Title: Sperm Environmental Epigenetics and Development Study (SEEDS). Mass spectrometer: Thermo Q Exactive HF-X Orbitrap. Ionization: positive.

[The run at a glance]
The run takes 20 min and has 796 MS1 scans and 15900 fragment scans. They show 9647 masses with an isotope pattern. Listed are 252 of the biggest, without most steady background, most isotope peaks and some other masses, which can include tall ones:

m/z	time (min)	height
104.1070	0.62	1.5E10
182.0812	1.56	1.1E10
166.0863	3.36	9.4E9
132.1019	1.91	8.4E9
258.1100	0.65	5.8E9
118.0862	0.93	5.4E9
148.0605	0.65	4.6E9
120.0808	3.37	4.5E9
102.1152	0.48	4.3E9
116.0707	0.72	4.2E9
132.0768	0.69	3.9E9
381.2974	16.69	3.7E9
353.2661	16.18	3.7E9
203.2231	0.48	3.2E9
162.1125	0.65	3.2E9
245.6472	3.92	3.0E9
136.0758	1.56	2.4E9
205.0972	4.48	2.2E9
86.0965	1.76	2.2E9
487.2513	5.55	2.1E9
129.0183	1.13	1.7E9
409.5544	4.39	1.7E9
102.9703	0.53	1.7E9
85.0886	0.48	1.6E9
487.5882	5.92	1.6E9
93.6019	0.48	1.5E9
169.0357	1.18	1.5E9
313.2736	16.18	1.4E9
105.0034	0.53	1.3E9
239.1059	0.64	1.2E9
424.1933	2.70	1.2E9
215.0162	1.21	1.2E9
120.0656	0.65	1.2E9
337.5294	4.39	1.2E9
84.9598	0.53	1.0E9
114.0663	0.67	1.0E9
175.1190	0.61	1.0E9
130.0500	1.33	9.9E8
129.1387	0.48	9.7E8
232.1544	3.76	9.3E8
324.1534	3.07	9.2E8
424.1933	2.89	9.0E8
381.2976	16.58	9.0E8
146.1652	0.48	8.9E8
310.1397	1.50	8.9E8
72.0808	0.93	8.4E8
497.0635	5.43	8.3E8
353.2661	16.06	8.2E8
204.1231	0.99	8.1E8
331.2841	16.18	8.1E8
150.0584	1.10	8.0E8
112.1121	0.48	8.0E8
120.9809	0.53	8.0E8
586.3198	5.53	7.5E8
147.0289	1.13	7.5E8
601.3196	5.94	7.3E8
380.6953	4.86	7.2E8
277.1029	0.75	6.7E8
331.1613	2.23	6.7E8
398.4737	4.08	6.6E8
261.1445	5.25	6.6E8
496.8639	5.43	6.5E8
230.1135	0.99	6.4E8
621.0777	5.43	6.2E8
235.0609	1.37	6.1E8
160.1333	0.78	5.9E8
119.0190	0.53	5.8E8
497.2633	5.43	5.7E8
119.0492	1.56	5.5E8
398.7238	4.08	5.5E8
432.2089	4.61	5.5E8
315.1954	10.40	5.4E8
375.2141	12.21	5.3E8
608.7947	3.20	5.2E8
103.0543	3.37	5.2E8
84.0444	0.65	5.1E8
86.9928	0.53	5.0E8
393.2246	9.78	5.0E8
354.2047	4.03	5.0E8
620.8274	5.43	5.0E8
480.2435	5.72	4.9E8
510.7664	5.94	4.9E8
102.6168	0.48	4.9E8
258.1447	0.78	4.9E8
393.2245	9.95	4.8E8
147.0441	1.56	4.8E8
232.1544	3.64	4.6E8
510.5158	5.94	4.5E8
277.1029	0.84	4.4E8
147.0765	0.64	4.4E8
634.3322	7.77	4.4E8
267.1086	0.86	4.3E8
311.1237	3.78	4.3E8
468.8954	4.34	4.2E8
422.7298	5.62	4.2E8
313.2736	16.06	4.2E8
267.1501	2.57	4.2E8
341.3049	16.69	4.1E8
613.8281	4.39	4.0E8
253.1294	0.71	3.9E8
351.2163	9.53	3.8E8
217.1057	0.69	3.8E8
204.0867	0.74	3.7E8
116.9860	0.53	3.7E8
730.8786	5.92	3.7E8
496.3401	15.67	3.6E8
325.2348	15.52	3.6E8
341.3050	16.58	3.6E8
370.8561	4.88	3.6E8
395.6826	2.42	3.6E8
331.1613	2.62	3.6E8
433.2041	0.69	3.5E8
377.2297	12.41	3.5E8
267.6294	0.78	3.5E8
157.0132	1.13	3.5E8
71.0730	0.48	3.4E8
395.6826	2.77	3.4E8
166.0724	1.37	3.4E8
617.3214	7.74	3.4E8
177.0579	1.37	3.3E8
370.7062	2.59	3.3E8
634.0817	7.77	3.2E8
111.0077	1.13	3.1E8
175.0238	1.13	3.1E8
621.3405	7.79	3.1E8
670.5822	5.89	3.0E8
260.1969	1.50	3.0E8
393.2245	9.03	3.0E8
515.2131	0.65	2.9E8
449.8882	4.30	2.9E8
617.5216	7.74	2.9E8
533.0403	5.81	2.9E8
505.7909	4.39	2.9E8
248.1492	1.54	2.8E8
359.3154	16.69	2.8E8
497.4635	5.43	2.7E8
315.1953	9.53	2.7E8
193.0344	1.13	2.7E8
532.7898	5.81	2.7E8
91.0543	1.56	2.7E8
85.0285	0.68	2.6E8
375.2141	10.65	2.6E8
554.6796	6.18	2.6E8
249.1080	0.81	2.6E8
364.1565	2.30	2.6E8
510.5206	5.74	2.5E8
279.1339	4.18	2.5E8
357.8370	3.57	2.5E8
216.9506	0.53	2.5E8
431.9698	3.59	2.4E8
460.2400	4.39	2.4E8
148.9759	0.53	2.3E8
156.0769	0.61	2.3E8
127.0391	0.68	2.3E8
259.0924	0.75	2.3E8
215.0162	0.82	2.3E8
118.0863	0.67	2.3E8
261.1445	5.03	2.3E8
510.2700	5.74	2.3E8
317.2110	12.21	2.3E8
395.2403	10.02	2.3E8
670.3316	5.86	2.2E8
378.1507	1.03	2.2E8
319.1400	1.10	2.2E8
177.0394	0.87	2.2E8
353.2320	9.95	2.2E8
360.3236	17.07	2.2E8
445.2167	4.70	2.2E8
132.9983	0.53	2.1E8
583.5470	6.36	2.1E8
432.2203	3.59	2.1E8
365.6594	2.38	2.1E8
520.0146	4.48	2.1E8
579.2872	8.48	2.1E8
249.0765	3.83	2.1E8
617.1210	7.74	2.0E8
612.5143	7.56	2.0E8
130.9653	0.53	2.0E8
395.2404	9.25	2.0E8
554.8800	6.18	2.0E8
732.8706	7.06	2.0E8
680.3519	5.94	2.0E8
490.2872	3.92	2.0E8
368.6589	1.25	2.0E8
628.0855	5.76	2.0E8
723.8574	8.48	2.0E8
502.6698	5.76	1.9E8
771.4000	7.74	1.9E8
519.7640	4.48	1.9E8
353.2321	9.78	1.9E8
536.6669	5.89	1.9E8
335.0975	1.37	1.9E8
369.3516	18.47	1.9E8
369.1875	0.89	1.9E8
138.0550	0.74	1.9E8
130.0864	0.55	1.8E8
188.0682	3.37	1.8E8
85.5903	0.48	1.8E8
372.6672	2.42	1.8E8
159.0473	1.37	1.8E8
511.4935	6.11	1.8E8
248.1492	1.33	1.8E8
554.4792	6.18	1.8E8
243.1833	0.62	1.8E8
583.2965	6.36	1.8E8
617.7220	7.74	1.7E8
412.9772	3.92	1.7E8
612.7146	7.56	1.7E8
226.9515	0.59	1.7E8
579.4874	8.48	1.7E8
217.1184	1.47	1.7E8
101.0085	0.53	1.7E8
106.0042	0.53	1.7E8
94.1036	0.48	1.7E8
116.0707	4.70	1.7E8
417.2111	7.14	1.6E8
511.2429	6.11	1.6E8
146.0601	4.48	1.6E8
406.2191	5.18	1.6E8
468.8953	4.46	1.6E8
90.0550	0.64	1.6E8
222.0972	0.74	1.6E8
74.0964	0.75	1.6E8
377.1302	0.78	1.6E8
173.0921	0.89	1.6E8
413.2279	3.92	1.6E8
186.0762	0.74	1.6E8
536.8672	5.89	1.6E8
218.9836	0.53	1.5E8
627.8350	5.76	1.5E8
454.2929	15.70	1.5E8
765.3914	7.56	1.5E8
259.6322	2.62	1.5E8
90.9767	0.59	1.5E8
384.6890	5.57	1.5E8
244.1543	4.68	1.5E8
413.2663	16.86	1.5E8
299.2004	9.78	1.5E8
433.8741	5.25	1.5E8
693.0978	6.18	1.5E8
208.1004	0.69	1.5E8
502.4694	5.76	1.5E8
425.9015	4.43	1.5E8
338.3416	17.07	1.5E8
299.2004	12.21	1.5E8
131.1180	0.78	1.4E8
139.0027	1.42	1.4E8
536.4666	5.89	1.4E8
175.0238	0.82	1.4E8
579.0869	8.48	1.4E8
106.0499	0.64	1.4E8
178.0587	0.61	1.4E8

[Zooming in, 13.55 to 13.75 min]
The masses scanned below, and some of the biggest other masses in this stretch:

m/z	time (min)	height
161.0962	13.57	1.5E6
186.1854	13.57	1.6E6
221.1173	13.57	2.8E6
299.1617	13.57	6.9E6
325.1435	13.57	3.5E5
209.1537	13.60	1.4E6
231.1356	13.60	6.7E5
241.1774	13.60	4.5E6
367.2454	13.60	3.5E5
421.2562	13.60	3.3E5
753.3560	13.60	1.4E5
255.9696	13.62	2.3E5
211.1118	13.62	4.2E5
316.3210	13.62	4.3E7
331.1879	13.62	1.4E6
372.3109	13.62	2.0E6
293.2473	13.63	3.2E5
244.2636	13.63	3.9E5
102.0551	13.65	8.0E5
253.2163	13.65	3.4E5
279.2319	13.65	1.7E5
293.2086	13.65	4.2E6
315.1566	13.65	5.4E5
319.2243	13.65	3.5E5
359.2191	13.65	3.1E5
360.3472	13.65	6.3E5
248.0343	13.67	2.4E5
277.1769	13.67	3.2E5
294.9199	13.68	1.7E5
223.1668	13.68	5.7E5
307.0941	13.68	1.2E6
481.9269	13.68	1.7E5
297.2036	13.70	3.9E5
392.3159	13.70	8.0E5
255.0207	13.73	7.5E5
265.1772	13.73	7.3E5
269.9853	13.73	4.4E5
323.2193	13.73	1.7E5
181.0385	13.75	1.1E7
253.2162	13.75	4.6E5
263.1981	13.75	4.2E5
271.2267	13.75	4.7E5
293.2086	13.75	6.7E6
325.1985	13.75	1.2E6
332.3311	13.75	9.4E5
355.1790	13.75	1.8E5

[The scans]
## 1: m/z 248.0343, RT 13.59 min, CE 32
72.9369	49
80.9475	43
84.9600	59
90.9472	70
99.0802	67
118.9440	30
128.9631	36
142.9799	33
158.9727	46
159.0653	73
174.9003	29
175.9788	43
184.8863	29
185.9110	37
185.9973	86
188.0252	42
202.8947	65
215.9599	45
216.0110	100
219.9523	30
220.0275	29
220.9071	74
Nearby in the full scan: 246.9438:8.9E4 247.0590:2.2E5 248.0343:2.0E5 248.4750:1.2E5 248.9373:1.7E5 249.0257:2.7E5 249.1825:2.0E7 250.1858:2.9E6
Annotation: Reads as inorganic or metal-containing ion. Estimated probability 0.80.

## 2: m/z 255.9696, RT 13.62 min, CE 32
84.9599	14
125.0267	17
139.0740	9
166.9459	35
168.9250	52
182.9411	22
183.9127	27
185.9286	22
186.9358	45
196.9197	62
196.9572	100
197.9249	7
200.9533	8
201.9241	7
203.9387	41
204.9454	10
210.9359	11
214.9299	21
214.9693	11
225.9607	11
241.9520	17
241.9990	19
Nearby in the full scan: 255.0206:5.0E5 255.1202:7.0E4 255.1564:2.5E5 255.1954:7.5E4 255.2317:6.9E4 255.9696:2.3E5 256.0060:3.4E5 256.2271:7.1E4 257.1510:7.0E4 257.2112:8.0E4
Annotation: Reads as inorganic or metal-containing ion. Estimated probability 0.80. The spectrum may be mixed.

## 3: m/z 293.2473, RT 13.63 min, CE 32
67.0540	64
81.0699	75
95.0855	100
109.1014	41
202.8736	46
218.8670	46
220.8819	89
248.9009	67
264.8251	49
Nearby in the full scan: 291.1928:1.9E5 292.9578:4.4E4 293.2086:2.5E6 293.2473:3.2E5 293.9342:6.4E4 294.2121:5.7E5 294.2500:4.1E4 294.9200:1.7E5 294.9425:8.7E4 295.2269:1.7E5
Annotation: A weak lead: FA 19:3, C19H32O2, [M+H]+. The spectrum may be mixed.

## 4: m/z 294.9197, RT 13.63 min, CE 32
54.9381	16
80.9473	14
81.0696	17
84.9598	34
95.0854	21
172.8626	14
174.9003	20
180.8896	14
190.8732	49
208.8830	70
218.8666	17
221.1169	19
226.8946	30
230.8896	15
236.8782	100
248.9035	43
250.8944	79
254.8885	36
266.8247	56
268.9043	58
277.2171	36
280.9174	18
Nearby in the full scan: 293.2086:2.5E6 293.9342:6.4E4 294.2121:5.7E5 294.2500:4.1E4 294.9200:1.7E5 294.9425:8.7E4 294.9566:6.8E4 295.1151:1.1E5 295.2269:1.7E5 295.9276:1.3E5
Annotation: Reads as inorganic or metal-containing ion. Estimated probability 0.80. The spectrum may be mixed.

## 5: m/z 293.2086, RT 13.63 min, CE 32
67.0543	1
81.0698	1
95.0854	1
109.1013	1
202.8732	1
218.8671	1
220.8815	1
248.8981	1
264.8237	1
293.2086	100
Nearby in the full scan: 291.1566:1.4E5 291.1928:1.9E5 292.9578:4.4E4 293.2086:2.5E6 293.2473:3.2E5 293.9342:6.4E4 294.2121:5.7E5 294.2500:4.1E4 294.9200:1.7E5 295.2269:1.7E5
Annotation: Reads as inorganic or metal-containing ion. This scan alone may not settle the call. Estimated probability 0.78.

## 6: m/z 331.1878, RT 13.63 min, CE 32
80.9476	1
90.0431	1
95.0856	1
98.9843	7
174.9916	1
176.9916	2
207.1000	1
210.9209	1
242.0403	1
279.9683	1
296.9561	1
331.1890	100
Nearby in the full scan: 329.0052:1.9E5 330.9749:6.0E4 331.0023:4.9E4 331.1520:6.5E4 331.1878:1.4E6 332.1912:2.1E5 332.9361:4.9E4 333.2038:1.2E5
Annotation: Best ion formula, uncertain: C18H28NaO4+. This scan alone may not settle the call. Estimated probability 0.90.
Peak formulas, by exact mass:
331.1890 precursor
207.1000 C10H16NaO3+ (C8H12O lost)
95.0856 C7H11+

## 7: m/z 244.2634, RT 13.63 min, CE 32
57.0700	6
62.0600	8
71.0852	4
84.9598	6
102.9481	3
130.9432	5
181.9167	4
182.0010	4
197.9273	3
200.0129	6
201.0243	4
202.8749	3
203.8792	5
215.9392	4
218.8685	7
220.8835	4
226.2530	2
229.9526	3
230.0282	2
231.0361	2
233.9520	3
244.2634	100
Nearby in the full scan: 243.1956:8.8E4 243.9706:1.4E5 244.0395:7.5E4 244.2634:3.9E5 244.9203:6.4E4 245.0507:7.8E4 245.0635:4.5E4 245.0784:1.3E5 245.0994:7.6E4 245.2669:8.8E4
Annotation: Likely formula C15H33NO ([M+H]+, ion C15H34NO+).

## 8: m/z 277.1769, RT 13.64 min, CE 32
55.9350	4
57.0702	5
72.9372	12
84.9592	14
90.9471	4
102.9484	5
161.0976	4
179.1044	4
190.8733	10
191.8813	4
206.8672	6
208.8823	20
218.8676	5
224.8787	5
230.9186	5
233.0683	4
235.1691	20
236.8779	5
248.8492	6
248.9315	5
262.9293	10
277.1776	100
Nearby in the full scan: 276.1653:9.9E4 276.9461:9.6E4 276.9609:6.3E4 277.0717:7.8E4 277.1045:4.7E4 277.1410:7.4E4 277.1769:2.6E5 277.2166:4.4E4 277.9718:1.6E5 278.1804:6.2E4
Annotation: Reads as inorganic or metal-containing ion. Estimated probability 0.80. The spectrum may be mixed.

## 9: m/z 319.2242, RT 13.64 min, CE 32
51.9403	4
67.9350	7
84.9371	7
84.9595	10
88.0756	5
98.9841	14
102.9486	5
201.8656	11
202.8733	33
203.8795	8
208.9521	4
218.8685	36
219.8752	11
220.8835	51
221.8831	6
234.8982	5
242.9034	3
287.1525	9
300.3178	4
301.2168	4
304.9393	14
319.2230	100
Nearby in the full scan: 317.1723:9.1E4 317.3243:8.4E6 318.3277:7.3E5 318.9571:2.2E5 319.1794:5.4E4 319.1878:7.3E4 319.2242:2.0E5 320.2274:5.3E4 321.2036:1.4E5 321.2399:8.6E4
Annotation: By mass alone: 88.0756 C4H10NO+. The spectrum may be mixed.

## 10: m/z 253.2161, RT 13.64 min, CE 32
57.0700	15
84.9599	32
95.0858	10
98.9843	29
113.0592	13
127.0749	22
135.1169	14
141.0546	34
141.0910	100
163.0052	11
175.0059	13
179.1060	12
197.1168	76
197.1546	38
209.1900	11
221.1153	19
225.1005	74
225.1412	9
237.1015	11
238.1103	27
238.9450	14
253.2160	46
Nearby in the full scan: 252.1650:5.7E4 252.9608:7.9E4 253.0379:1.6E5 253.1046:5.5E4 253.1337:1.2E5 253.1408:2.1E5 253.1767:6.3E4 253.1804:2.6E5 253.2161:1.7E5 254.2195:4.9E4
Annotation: Best ion formula, uncertain: C16H29O2+. The spectrum may be mixed.

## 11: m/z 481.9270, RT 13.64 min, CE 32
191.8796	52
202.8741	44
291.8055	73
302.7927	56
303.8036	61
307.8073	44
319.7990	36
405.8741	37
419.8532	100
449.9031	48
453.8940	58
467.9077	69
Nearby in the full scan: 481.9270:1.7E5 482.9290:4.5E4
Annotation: Reads as inorganic or metal-containing ion. This scan alone may not settle the call. Estimated probability 0.78.

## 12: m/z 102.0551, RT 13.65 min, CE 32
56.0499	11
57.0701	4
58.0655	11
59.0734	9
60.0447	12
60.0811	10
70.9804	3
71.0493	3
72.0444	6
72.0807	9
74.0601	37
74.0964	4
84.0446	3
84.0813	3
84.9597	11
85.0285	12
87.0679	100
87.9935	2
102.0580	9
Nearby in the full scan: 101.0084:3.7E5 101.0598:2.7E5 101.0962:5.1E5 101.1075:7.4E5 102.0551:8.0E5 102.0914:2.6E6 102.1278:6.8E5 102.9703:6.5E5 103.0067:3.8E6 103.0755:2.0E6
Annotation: Likely formula C4H7NO2 ([M+H]+, ion C4H8NO2+). The spectrum may be mixed.

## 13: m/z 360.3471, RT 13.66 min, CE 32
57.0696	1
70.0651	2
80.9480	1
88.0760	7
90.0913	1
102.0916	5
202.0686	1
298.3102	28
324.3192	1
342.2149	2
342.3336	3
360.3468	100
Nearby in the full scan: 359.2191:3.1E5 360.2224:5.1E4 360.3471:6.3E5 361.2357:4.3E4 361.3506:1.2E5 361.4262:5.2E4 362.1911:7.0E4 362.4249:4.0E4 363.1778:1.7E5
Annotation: Likely formula C21H45NO3 ([M+H]+, ion C21H46NO3+). Estimated probability 0.96. Likely class: Organonitrogen compounds.
Peak formulas, by exact mass:
360.3468 precursor
298.3102 C19H40NO+ (C2H6O2 lost)
102.0916 C5H12NO+
90.0913 C4H12NO+
88.0760 C4H10NO+
70.0651 C4H8N+
57.0696 C4H9+
Ranked candidates for C21H45NO3 [M+H]+:
22% CCCCCCCCCCCCCCCN(CCO)CCOCCO (in silico)
78% none of these

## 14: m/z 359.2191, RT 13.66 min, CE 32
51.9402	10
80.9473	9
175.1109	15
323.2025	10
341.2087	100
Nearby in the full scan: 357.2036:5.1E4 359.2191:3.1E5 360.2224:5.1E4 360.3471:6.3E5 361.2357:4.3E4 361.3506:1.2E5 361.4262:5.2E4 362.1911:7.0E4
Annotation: Neutral losses: H2O to 341.2087.

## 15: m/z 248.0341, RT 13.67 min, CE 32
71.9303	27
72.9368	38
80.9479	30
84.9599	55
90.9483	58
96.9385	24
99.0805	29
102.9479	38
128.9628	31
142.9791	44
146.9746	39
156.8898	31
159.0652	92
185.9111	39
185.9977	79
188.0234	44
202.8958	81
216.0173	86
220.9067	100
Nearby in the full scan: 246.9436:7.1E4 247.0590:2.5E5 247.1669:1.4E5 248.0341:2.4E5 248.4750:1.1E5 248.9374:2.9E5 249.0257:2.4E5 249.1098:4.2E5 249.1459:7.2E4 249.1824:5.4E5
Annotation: Reads as inorganic or metal-containing ion. Estimated probability 0.80.

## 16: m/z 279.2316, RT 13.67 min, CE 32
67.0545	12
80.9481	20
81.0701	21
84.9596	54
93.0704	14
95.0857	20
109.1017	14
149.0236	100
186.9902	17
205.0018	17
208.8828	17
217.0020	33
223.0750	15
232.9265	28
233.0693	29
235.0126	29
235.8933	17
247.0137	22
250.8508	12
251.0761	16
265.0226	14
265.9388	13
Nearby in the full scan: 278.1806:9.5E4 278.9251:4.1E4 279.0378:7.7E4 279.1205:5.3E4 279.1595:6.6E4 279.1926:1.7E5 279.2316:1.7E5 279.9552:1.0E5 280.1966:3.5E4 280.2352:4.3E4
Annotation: Best ion formula, uncertain: C18H31O2+. Another ion of the same compound would help confirm this. Much of the strong signal is not assigned to this ion. The spectrum may be mixed.

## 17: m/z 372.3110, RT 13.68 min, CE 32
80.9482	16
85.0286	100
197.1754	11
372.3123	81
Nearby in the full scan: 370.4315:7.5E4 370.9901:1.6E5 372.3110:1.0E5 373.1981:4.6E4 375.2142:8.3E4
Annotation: Best ion formula, uncertain: C21H42NO4+. Estimated probability 0.81. Likely class: Fatty Acyls.
Peak formulas, by exact mass:
372.3123 precursor
85.0286 C4H5O2+

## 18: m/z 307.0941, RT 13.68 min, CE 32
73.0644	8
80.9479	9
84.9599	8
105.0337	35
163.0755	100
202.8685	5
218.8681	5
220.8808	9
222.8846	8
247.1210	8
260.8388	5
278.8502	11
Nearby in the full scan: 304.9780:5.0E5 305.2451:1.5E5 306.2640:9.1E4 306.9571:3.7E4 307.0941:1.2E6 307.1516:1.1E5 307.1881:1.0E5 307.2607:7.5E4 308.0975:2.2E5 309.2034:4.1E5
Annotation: Formula candidates: C12H20O7P+, score 0.50.

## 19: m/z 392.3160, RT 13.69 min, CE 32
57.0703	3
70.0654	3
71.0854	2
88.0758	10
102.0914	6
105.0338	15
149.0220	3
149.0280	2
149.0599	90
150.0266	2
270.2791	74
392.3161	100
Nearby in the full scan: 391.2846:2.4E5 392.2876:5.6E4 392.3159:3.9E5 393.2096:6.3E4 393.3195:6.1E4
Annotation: Best ion formula, uncertain: C24H42NO3+. Estimated probability 0.71. Likely class: Benzene and substituted derivatives.
Peak formulas, by exact mass:
392.3161 precursor
270.2791 C17H36NO+ (C7H6O2 lost)
149.0599 C9H9O2+
105.0338 C7H5O+
102.0914 C5H12NO+
88.0758 C4H10NO+
Ranked candidates for C24H41NO3 [M+H]+:
19% CCCCCCCCCCCCCN(CCO)CCOC(=O)c1ccccc1 (in silico)
81% none of these

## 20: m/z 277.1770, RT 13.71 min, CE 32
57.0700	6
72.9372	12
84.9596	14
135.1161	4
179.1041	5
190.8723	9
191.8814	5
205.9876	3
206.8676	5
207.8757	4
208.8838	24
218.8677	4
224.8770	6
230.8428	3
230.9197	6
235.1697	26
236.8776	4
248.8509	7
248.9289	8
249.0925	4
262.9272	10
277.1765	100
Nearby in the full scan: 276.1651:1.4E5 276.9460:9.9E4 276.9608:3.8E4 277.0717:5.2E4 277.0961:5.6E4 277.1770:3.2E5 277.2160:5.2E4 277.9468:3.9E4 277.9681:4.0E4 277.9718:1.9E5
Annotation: Reads as inorganic or metal-containing ion. Estimated probability 0.80. The spectrum may be mixed.

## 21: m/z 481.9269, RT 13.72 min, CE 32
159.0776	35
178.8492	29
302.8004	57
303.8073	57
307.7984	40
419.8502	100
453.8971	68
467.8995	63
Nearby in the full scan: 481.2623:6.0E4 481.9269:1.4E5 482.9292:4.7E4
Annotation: Reads as inorganic or metal-containing ion. Estimated probability 0.65.

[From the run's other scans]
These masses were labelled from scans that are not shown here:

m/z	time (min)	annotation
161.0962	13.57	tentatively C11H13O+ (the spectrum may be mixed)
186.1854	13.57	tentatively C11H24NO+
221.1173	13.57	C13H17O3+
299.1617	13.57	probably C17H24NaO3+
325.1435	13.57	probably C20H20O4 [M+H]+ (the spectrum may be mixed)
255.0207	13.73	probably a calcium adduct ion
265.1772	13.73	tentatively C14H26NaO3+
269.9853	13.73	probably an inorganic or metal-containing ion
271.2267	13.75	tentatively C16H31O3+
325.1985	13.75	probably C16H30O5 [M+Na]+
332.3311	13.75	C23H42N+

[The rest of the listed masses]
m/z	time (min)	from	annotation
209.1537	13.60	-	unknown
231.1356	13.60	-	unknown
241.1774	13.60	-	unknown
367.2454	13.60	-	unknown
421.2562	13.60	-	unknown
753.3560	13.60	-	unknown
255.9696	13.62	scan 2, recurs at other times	probably an inorganic or metal-containing ion (perhaps background, or a peak's tail)
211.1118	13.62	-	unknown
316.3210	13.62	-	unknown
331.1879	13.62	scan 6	tentatively C18H28NaO4+
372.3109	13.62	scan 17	tentatively C21H42NO4+
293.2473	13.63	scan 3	tentatively FA 19:3, C19H32O2 [M+H]+ (the spectrum may be mixed)
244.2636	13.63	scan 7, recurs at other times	probably C15H33NO [M+H]+ (perhaps background, or a peak's tail)
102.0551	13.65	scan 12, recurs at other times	probably C4H7NO2 [M+H]+ (the spectrum may be mixed) (perhaps background, or a peak's tail)
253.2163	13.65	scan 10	tentatively C16H29O2+ (the spectrum may be mixed)
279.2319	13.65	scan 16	tentatively C18H31O2+ (the spectrum may be mixed)
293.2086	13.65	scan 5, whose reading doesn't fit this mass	unknown
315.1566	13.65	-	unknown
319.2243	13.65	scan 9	unknown
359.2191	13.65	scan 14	unknown
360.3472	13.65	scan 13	probably C21H45NO3 [M+H]+
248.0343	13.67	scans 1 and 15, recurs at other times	probably an inorganic or metal-containing ion (perhaps background, or a peak's tail)
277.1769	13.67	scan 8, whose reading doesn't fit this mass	unknown
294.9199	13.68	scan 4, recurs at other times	probably an inorganic or metal-containing ion (perhaps background, or a peak's tail)
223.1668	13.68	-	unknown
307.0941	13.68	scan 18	unknown
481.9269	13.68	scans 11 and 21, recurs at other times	probably an inorganic or metal-containing ion (perhaps background, or a peak's tail)
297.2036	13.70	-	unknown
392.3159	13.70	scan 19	tentatively C24H42NO3+
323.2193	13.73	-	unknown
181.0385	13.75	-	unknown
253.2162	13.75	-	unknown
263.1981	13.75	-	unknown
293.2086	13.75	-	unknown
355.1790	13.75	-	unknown